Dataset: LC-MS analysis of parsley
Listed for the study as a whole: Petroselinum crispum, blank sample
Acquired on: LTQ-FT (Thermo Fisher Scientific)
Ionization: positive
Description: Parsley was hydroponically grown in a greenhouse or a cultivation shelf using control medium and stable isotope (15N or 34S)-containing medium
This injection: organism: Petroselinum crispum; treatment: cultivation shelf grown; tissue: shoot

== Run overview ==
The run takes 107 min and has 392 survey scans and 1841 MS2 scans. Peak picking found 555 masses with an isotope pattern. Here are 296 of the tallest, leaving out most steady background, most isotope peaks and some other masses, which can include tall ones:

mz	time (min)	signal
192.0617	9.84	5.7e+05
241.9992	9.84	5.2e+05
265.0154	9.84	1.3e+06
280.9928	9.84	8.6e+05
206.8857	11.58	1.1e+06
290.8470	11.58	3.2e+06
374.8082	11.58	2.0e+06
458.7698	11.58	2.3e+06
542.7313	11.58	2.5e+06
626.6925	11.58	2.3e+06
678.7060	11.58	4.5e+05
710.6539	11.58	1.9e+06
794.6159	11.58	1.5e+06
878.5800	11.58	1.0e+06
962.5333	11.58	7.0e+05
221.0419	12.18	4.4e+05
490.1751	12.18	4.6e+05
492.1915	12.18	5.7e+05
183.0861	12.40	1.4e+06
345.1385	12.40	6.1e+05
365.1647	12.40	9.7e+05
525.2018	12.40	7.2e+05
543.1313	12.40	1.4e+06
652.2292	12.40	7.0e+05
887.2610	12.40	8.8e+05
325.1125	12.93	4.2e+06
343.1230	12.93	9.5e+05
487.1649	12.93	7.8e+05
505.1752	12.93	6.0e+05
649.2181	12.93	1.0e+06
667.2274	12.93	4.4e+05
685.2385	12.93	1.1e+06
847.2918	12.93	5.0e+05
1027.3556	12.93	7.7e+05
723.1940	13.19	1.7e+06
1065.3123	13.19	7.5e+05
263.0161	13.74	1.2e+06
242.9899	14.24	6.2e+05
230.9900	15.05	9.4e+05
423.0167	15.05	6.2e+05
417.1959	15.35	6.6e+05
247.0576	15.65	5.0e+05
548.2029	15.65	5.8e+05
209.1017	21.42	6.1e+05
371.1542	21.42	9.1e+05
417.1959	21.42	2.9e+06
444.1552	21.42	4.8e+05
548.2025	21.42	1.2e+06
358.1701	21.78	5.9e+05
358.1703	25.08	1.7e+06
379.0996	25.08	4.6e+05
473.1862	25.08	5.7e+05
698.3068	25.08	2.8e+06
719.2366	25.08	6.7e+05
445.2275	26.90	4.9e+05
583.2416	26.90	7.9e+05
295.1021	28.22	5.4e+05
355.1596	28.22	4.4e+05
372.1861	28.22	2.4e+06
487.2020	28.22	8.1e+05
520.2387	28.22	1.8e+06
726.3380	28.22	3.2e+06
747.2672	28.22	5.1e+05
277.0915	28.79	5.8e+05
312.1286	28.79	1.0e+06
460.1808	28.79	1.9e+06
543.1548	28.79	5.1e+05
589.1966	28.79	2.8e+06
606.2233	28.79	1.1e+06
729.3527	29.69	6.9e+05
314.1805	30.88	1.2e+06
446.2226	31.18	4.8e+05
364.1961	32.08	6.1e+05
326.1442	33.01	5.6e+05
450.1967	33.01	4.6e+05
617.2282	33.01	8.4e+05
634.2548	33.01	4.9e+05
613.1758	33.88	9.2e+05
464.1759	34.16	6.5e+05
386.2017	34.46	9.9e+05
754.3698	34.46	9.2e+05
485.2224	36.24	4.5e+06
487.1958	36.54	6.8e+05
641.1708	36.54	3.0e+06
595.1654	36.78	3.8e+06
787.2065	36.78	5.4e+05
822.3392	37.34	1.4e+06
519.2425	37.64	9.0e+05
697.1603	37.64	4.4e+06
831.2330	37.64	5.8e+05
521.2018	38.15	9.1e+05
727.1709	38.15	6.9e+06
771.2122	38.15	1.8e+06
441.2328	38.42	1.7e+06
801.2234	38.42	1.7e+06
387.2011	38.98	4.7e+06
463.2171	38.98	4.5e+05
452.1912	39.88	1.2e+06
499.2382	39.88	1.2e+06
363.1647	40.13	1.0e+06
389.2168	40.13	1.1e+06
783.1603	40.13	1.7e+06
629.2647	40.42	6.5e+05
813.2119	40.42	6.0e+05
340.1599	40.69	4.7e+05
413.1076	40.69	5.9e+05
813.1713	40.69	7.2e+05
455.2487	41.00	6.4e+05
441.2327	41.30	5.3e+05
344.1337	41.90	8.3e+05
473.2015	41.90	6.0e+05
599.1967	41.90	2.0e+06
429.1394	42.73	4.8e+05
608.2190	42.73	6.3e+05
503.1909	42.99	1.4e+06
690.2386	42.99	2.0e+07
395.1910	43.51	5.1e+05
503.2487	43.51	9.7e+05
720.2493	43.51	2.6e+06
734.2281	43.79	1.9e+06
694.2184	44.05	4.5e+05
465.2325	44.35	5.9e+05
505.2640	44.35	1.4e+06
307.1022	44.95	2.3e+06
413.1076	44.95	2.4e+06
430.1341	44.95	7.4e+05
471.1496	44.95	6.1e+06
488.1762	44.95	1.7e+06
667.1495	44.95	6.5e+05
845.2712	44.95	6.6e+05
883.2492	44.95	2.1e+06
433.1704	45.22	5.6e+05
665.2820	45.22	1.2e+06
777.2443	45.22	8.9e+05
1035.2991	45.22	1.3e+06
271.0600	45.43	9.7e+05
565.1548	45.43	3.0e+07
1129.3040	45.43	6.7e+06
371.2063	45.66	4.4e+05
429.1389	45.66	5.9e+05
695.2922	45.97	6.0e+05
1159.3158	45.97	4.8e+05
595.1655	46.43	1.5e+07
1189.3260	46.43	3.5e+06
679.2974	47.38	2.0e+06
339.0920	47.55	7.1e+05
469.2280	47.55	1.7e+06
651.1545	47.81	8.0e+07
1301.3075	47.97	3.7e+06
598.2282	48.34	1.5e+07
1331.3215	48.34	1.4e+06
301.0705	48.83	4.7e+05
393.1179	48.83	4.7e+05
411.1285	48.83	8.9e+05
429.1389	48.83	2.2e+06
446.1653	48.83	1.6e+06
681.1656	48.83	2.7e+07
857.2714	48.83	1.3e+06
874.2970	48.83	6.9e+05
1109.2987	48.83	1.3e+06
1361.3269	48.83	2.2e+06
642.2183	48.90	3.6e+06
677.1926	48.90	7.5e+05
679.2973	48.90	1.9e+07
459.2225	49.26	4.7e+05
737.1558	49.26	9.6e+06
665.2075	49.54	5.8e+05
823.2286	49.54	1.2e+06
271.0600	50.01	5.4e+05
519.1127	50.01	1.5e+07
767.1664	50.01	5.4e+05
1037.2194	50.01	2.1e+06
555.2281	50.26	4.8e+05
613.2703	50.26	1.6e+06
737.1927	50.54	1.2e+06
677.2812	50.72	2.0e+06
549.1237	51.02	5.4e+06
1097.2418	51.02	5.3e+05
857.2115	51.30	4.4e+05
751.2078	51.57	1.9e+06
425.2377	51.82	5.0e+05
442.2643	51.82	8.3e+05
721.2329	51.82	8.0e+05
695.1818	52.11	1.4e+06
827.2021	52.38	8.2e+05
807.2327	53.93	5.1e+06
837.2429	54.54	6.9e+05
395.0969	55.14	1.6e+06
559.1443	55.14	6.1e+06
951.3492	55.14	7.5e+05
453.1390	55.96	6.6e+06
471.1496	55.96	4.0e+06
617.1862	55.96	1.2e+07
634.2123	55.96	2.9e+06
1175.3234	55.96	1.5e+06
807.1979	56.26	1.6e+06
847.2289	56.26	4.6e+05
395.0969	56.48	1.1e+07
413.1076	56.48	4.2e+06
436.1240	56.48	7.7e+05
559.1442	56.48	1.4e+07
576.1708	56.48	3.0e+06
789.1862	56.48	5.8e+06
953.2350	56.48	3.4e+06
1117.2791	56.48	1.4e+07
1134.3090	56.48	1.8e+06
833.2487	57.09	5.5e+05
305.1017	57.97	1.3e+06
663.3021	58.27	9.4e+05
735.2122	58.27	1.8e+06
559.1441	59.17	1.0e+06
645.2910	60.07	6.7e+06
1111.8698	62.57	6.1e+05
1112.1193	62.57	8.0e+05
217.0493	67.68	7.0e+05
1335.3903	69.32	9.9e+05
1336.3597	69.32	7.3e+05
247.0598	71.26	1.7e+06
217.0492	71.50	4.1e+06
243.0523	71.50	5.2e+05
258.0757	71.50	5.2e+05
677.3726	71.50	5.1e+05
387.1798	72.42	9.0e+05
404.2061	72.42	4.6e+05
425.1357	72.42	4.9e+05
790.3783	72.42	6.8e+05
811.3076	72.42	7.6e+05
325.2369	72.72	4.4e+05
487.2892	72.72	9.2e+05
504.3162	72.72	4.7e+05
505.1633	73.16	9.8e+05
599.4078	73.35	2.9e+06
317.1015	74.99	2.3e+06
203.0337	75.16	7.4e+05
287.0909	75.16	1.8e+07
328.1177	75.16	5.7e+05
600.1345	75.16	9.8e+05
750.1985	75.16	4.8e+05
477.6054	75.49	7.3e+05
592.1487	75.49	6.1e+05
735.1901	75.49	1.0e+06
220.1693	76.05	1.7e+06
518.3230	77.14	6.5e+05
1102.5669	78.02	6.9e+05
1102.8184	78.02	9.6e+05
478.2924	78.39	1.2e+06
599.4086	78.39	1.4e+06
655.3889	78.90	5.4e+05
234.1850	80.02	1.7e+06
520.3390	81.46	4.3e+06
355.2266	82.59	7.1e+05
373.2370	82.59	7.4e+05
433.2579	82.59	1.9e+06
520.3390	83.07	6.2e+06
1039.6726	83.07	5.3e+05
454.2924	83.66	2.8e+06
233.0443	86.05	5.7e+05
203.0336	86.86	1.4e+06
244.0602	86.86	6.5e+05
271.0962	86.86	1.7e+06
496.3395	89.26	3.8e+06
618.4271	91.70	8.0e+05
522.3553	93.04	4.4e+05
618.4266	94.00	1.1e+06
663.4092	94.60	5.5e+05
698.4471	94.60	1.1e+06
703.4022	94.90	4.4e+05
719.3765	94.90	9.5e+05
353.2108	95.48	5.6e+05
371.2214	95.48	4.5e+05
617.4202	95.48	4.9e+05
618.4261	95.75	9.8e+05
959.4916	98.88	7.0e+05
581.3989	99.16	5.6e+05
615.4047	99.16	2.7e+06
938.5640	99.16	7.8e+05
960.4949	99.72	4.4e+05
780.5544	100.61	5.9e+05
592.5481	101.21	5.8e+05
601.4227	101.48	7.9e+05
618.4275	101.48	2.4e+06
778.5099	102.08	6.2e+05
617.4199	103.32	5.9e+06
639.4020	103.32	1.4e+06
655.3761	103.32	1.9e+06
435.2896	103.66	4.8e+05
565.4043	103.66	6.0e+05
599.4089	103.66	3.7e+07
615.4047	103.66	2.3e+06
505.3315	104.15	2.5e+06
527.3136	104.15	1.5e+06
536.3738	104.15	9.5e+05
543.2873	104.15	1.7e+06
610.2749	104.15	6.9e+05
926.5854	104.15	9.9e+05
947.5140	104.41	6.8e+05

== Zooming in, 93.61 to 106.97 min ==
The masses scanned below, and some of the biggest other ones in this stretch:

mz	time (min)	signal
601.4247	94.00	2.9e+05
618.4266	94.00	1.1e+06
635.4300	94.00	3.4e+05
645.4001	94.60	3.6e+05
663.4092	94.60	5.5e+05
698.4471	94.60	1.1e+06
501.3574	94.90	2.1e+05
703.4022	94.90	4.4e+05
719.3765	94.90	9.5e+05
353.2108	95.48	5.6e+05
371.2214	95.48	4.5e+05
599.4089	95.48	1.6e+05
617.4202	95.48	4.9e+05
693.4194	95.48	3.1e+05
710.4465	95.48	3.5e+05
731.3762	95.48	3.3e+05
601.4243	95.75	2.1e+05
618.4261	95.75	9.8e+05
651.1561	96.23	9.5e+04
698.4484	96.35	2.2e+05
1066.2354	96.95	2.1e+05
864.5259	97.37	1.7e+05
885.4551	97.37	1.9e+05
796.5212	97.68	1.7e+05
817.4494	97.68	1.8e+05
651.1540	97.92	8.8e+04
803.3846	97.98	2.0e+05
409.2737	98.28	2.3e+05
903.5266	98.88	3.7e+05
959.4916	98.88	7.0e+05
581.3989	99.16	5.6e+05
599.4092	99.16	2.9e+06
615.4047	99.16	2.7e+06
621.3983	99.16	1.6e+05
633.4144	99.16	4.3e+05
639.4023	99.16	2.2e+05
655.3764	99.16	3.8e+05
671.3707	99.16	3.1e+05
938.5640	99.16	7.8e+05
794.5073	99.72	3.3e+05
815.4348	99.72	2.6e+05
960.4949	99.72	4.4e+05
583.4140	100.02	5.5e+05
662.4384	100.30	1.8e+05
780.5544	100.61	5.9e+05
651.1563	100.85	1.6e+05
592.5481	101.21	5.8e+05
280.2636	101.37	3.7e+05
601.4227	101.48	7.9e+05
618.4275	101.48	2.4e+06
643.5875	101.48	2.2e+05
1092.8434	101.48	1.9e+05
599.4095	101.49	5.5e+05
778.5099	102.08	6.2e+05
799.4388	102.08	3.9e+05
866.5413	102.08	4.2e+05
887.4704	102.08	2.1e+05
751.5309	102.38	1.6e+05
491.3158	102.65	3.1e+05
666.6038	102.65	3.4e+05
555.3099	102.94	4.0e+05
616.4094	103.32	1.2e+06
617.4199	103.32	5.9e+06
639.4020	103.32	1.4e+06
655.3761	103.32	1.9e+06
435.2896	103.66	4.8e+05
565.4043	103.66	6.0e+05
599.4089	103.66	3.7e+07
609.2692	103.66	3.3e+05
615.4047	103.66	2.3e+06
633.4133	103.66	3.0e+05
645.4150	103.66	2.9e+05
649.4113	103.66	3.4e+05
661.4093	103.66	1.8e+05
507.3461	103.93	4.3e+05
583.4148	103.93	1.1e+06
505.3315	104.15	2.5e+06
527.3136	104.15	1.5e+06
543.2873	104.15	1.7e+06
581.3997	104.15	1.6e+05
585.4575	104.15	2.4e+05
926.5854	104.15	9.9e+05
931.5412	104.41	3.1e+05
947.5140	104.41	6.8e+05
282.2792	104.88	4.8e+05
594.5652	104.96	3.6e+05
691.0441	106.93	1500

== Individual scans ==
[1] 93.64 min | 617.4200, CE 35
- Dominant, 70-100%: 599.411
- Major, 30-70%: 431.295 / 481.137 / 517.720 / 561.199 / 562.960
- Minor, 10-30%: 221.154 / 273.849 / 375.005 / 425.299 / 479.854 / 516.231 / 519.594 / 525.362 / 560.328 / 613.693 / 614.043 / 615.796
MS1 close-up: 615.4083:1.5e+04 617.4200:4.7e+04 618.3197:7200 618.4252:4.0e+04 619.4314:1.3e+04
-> Best ion formula, uncertain: C40H57O5+. Much of the strong signal is not assigned to this ion.

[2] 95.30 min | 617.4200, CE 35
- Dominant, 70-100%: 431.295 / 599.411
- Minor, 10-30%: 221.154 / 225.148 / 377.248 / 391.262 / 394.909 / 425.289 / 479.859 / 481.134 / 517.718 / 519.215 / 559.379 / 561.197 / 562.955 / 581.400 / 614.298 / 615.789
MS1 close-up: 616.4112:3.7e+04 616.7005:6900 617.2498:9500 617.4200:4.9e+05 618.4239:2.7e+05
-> Best ion formula, uncertain: C40H57O5+.
Fragment ions:
  221.154 C14H21O2+
  225.148 C13H21O3+
  377.248 C26H33O2+
  391.262 C27H35O2+
  431.295 C30H39O2+
  559.379 C37H51O4+ loss of C3H6O
  581.400 C40H53O3+ loss of 2 H2O
  599.411 C40H55O4+ loss of H2O

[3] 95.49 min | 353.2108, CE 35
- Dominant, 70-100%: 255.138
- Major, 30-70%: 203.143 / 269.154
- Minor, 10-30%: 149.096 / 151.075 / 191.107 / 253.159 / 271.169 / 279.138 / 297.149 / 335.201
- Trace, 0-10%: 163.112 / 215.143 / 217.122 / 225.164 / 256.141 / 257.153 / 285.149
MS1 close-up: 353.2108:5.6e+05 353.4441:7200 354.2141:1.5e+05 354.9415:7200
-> Composition C23H29O3+; not identified further.
Fragment ions:
  149.096 C10H13O+
  151.075 C9H11O2+
  163.112 C11H15O+
  191.107 C12H15O2+
  203.143 C14H19O+
  215.143 C15H19O+
  217.122 C14H17O2+
  225.164 C17H21+
  253.159 C18H21O+
  255.138 C17H19O2+ loss of C6H10O
  257.153 C17H21O2+ loss of C6H8O
  269.154 C18H21O2+ loss of C5H8O
  271.169 C18H23O2+ loss of C5H6O
  279.138 C19H19O2+ loss of C4H10O
  285.149 C18H21O3+ loss of C5H8
  297.149 C19H21O3+ loss of C4H8
  335.201 C23H27O2+ loss of H2O

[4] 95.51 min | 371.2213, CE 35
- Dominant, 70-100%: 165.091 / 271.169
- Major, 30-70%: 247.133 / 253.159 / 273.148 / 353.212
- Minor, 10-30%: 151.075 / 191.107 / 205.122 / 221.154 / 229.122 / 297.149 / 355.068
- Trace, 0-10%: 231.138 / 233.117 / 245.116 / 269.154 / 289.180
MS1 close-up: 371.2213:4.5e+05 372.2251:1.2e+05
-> Composition C23H31O4+; not identified further.
Fragment ions:
  151.075 C9H11O2+
  165.091 C10H13O2+
  191.107 C12H15O2+
  205.122 C13H17O2+
  221.154 C14H21O2+
  229.122 C15H17O2+
  231.138 C15H19O2+
  233.117 C14H17O3+
  245.116 C15H17O3+
  247.133 C15H19O3+
  253.159 C18H21O+
  269.154 C18H21O2+
  271.169 C18H23O2+
  273.148 C17H21O3+ loss of C6H10O
  289.180 C18H25O3+ loss of C5H6O
  297.149 C19H21O3+ loss of C4H10O
  353.212 C23H29O3+ loss of H2O

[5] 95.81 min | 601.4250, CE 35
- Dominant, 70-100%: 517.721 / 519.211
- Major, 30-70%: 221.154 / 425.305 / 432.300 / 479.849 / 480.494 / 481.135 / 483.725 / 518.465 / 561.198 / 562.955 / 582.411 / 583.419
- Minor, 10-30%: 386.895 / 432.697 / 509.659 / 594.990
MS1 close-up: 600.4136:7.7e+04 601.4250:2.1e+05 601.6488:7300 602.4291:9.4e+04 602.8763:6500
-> Best ion formula, uncertain: C40H57O4+. Much of the strong signal is not assigned to this ion.

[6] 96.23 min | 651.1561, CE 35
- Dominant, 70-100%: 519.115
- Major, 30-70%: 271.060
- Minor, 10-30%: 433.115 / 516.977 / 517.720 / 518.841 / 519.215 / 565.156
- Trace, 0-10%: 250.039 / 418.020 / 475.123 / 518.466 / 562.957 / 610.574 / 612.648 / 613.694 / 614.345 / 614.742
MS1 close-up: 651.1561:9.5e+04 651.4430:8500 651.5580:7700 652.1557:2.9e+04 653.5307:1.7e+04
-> Best ion formula, uncertain: C29H31O17+.
Structure candidates for C29H30O17 [M+H]+, most likely first:
  Malonylapiin, O=C(O)CC(=O)OCC1OC(Oc2cc(O)c3c(=O)cc(-c4ccc(O)cc4)oc3c2)C(OC2OCC(O)(CO)C2O)C(O)C1O, p=18%
  Apigenin 7-O-(6''-malonyl-apiosyl-glucoside), O=C(O)CC(=O)OCC1OC(OCC2OC(Oc3cc(O)c4c(=O)cc(-c5ccc(O)cc5)oc4c3)C(O)C(O)C2O)C(O)C1O, p=3%
  other, p=79%
Fragment ions:
  271.060 C15H11O5+
  433.115 C21H21O10+
  475.123 C23H23O11+
  519.115 C24H23O13+
  565.156 C26H29O14+ loss of C3H2O3

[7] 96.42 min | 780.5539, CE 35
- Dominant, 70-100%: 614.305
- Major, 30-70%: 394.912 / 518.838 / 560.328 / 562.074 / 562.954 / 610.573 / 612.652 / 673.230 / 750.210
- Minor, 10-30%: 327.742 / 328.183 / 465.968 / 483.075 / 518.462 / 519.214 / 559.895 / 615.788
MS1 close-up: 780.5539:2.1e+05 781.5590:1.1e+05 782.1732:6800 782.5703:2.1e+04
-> Best ion formula, uncertain: C44H79NO8P+. Much of the strong signal is not assigned to this ion.

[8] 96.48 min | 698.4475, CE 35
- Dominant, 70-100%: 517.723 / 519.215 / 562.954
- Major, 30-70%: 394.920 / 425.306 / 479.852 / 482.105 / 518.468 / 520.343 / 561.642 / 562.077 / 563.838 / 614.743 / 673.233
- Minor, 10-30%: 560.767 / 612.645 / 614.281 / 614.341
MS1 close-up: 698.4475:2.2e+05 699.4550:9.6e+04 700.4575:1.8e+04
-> Best ion formula, uncertain: C37H64NO11+. Much of the strong signal is not assigned to this ion.

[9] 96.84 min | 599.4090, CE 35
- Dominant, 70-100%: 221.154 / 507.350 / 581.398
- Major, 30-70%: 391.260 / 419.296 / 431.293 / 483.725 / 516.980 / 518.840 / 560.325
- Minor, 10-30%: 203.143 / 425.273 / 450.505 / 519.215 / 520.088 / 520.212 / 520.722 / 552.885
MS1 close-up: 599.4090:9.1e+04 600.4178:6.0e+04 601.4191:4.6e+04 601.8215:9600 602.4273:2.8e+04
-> Losses from the precursor: H2O to 581.398. Candidate ion formulas, none certain: C32H59N2O6S+, score 0.10.

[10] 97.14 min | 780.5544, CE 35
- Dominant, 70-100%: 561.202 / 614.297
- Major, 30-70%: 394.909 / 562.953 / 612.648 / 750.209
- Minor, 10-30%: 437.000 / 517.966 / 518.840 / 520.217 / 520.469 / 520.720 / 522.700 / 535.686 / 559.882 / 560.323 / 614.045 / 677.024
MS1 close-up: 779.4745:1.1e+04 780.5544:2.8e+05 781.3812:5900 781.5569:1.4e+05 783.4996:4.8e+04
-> Best ion formula, uncertain: C44H79NO8P+. Much of the strong signal is not assigned to this ion.

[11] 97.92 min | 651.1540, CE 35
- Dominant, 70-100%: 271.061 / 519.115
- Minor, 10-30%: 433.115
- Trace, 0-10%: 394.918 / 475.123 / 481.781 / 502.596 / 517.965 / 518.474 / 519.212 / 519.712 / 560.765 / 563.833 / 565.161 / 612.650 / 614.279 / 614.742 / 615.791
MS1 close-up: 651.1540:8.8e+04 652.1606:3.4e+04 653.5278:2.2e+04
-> Best ion formula, uncertain: C29H31O17+. This spectrum alone may not be enough to confirm it.
Fragment ions:
  271.061 C15H11O5+
  433.115 C21H21O10+
  475.123 C23H23O11+
  519.115 C24H23O13+

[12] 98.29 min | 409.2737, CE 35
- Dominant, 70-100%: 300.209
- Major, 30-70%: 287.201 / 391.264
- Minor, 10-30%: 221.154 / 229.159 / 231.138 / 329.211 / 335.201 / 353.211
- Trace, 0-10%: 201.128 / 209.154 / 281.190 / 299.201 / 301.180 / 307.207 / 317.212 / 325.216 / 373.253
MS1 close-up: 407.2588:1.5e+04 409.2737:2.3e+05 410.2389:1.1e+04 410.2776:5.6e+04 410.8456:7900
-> Best ion formula, uncertain: C27H37O3+.
Fragment ions:
  201.128 C14H17O+
  209.154 C13H21O2+
  221.154 C14H21O2+
  229.159 C16H21O+
  231.138 C15H19O2+
  281.190 C20H25O+
  287.201 C19H27O2+
  299.201 C20H27O2+
  300.209 C20H28O2+•
  301.180 C19H25O3+
  307.207 C22H27O+
  317.212 C20H29O3+ loss of C7H8
  325.216 C22H29O2+ loss of C5H8O
  329.211 C21H29O3+ loss of C6H8
  335.201 C23H27O2+ loss of C4H10O
  353.211 C23H29O3+ loss of C4H8
  373.253 C27H33O+ loss of 2 H2O
  391.264 C27H35O2+ loss of H2O

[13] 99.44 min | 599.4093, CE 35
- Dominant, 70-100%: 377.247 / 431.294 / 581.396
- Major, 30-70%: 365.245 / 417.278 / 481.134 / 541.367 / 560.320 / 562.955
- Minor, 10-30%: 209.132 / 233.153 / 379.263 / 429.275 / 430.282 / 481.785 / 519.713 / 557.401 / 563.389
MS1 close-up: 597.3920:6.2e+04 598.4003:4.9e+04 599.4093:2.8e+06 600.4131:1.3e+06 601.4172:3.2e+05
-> Losses from the precursor: 2 H2O to 563.389, C2H2O to 557.401.

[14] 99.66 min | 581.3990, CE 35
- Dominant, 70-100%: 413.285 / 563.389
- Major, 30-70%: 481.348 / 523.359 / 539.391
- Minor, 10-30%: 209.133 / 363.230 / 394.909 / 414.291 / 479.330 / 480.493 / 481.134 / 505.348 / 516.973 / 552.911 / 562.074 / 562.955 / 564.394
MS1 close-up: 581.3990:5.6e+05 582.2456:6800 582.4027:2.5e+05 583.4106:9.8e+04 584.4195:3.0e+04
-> Losses from the precursor: H2O to 563.389, C2H2O to 539.391. Candidate ion formulas, none certain: C40H53O3+, score 0.88. If right, neutral C40H52O3, [M+H]+. Under C40H53O3+: assigned ions: 563.389 C40H51O2+, 539.391 C38H51O2+, 523.359 C37H47O2+, 505.348 C37H45O+, 481.348 C35H45O+, 479.330 C35H43O+, 413.285 C30H37O+, 209.133 C16H17+.

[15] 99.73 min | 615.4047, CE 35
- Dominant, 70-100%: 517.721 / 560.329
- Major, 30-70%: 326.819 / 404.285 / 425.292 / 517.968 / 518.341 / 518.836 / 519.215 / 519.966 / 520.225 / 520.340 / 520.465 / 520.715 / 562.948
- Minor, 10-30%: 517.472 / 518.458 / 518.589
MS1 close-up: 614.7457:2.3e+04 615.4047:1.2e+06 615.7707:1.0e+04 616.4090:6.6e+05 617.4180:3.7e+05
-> Best ion formula, uncertain: C40H55O5+. This ion alone may not settle the call. Much of the strong signal is not assigned to this ion.

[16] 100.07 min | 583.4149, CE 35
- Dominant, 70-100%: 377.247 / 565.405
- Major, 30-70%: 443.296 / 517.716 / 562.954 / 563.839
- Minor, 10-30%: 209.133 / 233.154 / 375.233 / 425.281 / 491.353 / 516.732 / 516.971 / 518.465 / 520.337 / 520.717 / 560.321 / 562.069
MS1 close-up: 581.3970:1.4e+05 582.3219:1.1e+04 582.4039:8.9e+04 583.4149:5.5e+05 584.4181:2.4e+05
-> Best ion formula, uncertain: C40H55O3+. Much of the strong signal is not assigned to this ion.

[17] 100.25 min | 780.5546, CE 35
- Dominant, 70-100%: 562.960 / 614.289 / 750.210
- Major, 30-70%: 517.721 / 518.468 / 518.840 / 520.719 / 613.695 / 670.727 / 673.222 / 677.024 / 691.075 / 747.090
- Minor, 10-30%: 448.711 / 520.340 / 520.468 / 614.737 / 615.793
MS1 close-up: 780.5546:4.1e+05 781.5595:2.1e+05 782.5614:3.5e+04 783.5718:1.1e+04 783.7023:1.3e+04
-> Best ion formula, uncertain: C44H79NO8P+. Much of the strong signal is not assigned to this ion.

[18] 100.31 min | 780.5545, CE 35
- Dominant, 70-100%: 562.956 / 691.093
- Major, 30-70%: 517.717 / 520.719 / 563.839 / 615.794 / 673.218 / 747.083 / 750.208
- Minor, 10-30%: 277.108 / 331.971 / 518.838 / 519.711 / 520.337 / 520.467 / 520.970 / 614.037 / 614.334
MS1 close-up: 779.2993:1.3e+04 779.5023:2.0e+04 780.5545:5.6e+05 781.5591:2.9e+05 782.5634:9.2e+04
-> Best ion formula, uncertain: C44H79NO8P+. Much of the strong signal is not assigned to this ion.

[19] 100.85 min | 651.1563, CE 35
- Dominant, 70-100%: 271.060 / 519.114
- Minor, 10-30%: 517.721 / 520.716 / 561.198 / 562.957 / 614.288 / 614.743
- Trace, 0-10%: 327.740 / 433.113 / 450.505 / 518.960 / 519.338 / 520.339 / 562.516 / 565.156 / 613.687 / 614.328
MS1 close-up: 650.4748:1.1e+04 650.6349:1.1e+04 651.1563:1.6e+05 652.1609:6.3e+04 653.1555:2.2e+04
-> Best ion formula, uncertain: C29H31O17+.
Structure candidates for C29H30O17 [M+H]+, most likely first:
  Malonylapiin, O=C(O)CC(=O)OCC1OC(Oc2cc(O)c3c(=O)cc(-c4ccc(O)cc4)oc3c2)C(OC2OCC(O)(CO)C2O)C(O)C1O, p=19%
  Apigenin 7-O-(6''-malonyl-apiosyl-glucoside), O=C(O)CC(=O)OCC1OC(OCC2OC(Oc3cc(O)c4c(=O)cc(-c5ccc(O)cc5)oc4c3)C(O)C(O)C2O)C(O)C1O, p=3%
  other, p=78%
Fragment ions:
  271.060 C15H11O5+
  433.113 C21H21O10+
  519.114 C24H23O13+
  565.156 C26H29O14+ loss of C3H2O3

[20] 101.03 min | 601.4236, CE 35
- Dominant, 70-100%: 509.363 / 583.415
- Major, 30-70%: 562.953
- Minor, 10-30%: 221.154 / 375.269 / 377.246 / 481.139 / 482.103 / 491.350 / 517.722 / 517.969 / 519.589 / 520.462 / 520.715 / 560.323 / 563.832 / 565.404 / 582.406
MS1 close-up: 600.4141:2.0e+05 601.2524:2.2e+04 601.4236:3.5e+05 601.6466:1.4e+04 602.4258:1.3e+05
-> Best ion formula, uncertain: C40H57O4+.
Structure candidates for C40H56O4 [M+H]+, most likely first:
  9'-cis-neoxanthin, CC(C=C=C1C(C)(C)CC(O)CC1(C)O)=CC=CC(C)=CC=CC=C(C)C=CC=C(C)C=CC12OC1(C)CC(O)CC2(C)C, p=24%
  violaxanthin, CC(C=CC=C(C)C=CC12OC1(C)CC(O)CC2(C)C)=CC=CC=C(C)C=CC=C(C)C=CC12OC1(C)CC(O)CC2(C)C, p=9%
  Capsanthin-3,6-epoxide, CC(C=CC=C(C)C=CC(=O)C1(C)CC(O)CC1(C)C)=CC=CC=C(C)C=CC=C(C)C=CC12OC(CC1(C)C)CC2(C)O, p=4%
  other, p=63%
Fragment ions:
  221.154 C14H21O2+
  375.269 C27H35O+
  377.246 C26H33O2+
  509.363 C33H49O4+ loss of C7H8
  565.404 C40H53O2+ loss of 2 H2O
  582.406 C40H54O3+•
  583.415 C40H55O3+ loss of H2O

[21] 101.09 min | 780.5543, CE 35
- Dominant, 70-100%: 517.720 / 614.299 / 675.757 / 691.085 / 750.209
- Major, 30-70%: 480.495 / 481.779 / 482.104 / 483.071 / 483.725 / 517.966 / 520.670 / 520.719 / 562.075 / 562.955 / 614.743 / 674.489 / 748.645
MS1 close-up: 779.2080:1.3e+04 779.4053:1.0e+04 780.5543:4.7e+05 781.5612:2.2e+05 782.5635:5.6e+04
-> Best ion formula, uncertain: C44H79NO8P+. Much of the strong signal is not assigned to this ion.

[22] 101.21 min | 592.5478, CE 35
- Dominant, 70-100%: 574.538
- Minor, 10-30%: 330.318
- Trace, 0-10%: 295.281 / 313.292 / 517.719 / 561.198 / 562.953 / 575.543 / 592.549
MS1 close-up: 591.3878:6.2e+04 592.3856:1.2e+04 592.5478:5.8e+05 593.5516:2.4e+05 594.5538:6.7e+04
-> Reads as inorganic or metal-containing ion.

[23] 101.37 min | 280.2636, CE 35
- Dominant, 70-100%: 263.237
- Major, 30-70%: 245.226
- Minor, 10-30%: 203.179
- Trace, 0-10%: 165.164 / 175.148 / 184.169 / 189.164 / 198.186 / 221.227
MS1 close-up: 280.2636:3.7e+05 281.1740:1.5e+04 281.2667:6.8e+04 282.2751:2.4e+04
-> Composition C18H34NO+; not identified further.
Fragment ions:
  184.169 C11H22NO+ loss of C7H12
  203.179 C15H23+
  221.227 C16H29+ loss of C2H5NO
  245.226 C18H29+ loss of H2O + NH3
  263.237 C18H31O+ loss of NH3

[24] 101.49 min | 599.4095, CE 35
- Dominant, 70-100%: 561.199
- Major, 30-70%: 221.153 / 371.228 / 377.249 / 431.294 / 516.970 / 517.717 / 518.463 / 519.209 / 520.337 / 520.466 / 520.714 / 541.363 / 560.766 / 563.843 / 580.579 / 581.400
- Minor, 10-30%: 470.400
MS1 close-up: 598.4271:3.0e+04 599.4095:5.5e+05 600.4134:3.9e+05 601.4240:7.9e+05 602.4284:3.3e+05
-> Losses from the precursor: H2O to 581.400.

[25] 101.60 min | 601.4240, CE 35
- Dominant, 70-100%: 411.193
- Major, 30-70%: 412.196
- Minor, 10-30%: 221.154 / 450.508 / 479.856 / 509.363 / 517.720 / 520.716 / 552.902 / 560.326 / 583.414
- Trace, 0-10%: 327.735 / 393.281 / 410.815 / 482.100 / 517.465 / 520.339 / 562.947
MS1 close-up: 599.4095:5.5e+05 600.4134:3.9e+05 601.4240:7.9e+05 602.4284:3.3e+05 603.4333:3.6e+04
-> Best ion formula, uncertain: C40H57O4+. Much of the strong signal is not assigned to this ion.

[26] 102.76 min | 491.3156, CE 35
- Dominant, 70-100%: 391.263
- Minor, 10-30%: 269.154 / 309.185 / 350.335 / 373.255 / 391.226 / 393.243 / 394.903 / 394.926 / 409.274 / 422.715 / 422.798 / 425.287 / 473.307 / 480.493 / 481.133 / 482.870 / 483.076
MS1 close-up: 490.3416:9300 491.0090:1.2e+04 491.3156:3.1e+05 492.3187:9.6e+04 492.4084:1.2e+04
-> Losses from the precursor: H2O to 473.307. Candidate ion formulas, none certain: C32H43O4+, score 0.81. If right, neutral C32H42O4, [M+H]+. Under C32H43O4+: fragment formulas: 473.307 C32H41O3+, 409.274 C27H37O3+, 393.243 C26H33O3+, 391.263 C27H35O2+, 391.226 C26H31O3+, 309.185 C21H25O2+, 269.154 C18H21O2+.

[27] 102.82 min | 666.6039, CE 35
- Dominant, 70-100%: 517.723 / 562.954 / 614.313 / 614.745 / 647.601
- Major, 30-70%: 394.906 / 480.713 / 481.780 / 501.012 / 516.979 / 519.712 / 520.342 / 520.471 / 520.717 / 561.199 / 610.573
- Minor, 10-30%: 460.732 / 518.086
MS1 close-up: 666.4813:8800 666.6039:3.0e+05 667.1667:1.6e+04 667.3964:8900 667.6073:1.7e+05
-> Reads as inorganic or metal-containing ion.

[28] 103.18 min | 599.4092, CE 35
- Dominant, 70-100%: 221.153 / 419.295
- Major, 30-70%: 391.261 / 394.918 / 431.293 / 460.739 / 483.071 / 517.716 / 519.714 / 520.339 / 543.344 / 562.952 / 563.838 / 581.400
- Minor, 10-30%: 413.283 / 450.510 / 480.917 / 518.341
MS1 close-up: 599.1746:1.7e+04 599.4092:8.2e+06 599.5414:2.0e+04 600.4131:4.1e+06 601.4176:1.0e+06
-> Losses from the precursor: H2O to 581.400. Candidate ion formulas, none certain: C40H55O4+, score 0.71. If right, neutral C40H54O4, [M+H]+. Under C40H55O4+: fragment formulas: 581.400 C40H53O3+, 431.293 C30H39O2+, 419.295 C29H39O2+, 413.283 C30H37O+, 391.261 C27H35O2+, 221.153 C14H21O2+.

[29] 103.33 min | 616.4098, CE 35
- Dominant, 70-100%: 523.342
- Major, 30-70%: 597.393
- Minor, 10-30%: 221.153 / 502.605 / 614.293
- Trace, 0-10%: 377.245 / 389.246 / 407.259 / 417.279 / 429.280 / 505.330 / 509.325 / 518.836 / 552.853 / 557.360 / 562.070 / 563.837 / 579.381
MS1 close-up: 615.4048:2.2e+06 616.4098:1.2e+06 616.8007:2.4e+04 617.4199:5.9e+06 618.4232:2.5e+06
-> Candidate ion formulas, none certain: C38H54N3O4+, score 0.09.

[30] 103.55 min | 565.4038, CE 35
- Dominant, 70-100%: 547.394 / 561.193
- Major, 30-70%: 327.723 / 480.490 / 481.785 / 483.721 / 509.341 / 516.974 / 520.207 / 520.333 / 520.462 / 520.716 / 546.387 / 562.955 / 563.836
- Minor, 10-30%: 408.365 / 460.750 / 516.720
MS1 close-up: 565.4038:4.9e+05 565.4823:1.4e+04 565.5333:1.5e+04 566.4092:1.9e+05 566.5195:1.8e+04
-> Losses from the precursor: H2O to 547.394, C4H8 to 509.341.

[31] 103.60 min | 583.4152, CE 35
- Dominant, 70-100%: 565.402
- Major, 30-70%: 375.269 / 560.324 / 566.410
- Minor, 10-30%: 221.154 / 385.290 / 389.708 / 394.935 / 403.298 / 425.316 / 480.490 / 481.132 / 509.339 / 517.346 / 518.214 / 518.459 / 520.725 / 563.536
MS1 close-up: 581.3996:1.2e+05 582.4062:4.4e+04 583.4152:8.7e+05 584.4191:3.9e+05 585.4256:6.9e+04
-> Candidate ion formulas, none certain: C40H55O3+, score 0.87. If right, neutral C40H54O3, [M+H]+. Under C40H55O3+: fragments: 565.402 C40H53O2+, 517.346 C38H45O+, 403.298 C29H39O+, 385.290 C29H37+, 375.269 C27H35O+, 221.154 C14H21O2+.

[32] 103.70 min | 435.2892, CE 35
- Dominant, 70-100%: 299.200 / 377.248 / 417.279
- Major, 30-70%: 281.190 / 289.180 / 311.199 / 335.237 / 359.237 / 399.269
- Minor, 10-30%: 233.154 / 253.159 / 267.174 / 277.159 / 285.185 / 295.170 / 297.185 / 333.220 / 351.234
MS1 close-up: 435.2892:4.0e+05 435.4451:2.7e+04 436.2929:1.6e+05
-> Best ion formula, uncertain: C29H39O3+.
Fragment ions:
  233.154 C15H21O2+
  253.159 C18H21O+
  267.174 C19H23O+
  277.159 C20H21O+
  281.190 C20H25O+
  285.185 C19H25O2+
  289.180 C18H25O3+
  295.170 C20H23O2+
  297.185 C20H25O2+
  299.200 C20H27O2+
  311.199 C21H27O2+
  333.220 C24H29O+
  335.237 C24H31O+
  359.237 C26H31O+ loss of C3H8O2
  377.248 C26H33O2+ loss of C3H6O
  399.269 C29H35O+ loss of 2 H2O
  417.279 C29H37O2+ loss of H2O

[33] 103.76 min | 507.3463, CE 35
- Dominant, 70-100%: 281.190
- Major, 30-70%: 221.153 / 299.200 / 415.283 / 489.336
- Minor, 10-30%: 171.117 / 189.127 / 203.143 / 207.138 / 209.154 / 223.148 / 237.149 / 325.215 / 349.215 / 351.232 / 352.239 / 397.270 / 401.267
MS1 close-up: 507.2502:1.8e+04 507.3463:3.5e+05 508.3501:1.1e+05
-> Best ion formula, uncertain: C33H47O4+.
Fragment ions:
  171.117 C13H15+
  189.127 C13H17O+
  203.143 C14H19O+
  207.138 C13H19O2+
  209.154 C13H21O2+
  221.153 C14H21O2+
  223.148 C17H19+
  237.149 C14H21O3+
  281.190 C20H25O+
  299.200 C20H27O2+
  325.215 C22H29O2+
  349.215 C24H29O2+
  351.232 C24H31O2+
  352.239 C24H32O2+•
  415.283 C26H39O4+ loss of C7H8
  489.336 C33H45O3+ loss of H2O

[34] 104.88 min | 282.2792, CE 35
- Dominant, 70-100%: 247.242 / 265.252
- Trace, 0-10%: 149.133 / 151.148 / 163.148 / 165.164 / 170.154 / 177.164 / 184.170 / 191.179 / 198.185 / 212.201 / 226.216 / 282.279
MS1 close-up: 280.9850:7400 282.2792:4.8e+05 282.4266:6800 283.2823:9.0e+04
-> Composition C18H36NO+; not identified further.
Fragment ions:
  149.133 C11H17+
  165.164 C12H21+
  184.170 C11H22NO+ loss of C7H14
  198.185 C12H24NO+ loss of C6H12
  212.201 C13H26NO+ loss of C5H10
  226.216 C14H28NO+ loss of C4H8
  247.242 C18H31+ loss of H2O + NH3
  265.252 C18H33O+ loss of NH3
  282.279 precursor

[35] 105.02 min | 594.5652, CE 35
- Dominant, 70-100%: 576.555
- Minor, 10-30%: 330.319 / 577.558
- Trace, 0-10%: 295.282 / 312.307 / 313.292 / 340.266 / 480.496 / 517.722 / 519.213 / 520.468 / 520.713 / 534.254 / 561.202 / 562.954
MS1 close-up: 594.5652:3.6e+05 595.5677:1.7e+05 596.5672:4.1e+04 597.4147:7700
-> Losses from the precursor: H2O to 576.555. Candidate ion formulas, none certain: C38H76NOS+, score 0.14.

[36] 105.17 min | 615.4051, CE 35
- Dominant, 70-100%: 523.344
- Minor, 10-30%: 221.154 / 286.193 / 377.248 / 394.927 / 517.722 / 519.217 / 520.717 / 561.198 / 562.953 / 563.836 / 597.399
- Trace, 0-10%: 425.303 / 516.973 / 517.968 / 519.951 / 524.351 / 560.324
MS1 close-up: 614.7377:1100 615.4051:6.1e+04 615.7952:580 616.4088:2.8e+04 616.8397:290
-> Candidate ion formulas, none certain: C40H55O5+, score 0.15.

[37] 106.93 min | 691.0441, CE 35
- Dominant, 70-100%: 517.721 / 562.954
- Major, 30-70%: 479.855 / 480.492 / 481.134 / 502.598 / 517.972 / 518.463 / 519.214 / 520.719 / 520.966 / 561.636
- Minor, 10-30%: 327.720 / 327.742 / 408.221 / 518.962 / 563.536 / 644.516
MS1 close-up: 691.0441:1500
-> Reads as inorganic or metal-containing ion.

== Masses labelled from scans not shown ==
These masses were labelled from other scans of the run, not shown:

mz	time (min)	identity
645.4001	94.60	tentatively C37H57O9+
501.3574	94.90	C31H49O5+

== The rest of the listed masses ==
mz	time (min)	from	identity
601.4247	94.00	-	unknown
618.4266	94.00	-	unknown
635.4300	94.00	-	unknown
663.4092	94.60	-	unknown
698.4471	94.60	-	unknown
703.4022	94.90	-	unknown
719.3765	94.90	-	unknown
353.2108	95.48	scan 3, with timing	C23H29O3+, probably an in-source fragment of the molecule that gives 371.2214 (C23H31O4+)
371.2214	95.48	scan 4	C23H31O4+
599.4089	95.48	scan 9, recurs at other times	unknown (perhaps background, or a peak's tail)
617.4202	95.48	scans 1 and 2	tentatively C40H57O5+ (the spectrum may be mixed)
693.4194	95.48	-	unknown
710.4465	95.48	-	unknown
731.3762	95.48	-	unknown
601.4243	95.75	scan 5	tentatively C40H57O4+ (the spectrum may be mixed)
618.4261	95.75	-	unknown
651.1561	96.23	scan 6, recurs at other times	tentatively C29H31O17+ (perhaps background, or a peak's tail)
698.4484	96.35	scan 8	tentatively C37H64NO11+ (the spectrum may be mixed)
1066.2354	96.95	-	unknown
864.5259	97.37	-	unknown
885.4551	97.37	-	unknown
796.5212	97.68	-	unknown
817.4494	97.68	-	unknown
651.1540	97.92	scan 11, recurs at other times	tentatively C29H31O17+ (perhaps background, or a peak's tail)
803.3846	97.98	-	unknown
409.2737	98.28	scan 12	tentatively C27H37O3+
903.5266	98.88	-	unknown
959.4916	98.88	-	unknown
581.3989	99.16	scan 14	unknown
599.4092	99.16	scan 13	unknown
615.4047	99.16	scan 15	tentatively C40H55O5+ (the spectrum may be mixed)
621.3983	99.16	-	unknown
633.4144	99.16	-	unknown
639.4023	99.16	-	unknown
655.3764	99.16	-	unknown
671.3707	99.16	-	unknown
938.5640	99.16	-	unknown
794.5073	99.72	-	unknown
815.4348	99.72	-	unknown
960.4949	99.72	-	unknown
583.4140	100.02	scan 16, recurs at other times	tentatively C40H55O3+ (the spectrum may be mixed) (perhaps background, or a peak's tail)
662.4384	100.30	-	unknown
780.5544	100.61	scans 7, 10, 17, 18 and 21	tentatively C44H79NO8P+ (the spectrum may be mixed)
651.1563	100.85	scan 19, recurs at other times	tentatively C29H31O17+ (perhaps background, or a peak's tail)
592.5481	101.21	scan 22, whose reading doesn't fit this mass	unknown
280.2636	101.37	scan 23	C18H34NO+
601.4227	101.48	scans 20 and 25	tentatively C40H57O4+
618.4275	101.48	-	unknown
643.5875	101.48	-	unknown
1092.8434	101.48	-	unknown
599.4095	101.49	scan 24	unknown
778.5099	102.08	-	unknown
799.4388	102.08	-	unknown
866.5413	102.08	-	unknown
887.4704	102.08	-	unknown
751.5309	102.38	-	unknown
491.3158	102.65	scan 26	unknown
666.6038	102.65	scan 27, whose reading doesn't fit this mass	unknown
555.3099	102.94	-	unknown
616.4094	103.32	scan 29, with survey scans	probably an isotope peak of 615.4047
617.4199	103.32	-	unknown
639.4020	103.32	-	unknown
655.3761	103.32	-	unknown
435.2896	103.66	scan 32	tentatively C29H39O3+
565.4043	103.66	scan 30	unknown
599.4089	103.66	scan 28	unknown
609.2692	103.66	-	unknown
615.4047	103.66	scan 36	unknown
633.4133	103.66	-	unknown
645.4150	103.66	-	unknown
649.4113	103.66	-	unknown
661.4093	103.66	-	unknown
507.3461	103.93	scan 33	tentatively C33H47O4+
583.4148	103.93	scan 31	unknown
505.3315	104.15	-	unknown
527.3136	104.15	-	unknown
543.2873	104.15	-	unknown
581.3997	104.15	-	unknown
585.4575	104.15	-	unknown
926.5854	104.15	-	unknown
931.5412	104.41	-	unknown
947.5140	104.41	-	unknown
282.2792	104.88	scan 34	C18H36NO+
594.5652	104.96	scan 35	unknown
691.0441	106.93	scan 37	probably an inorganic or metal-containing ion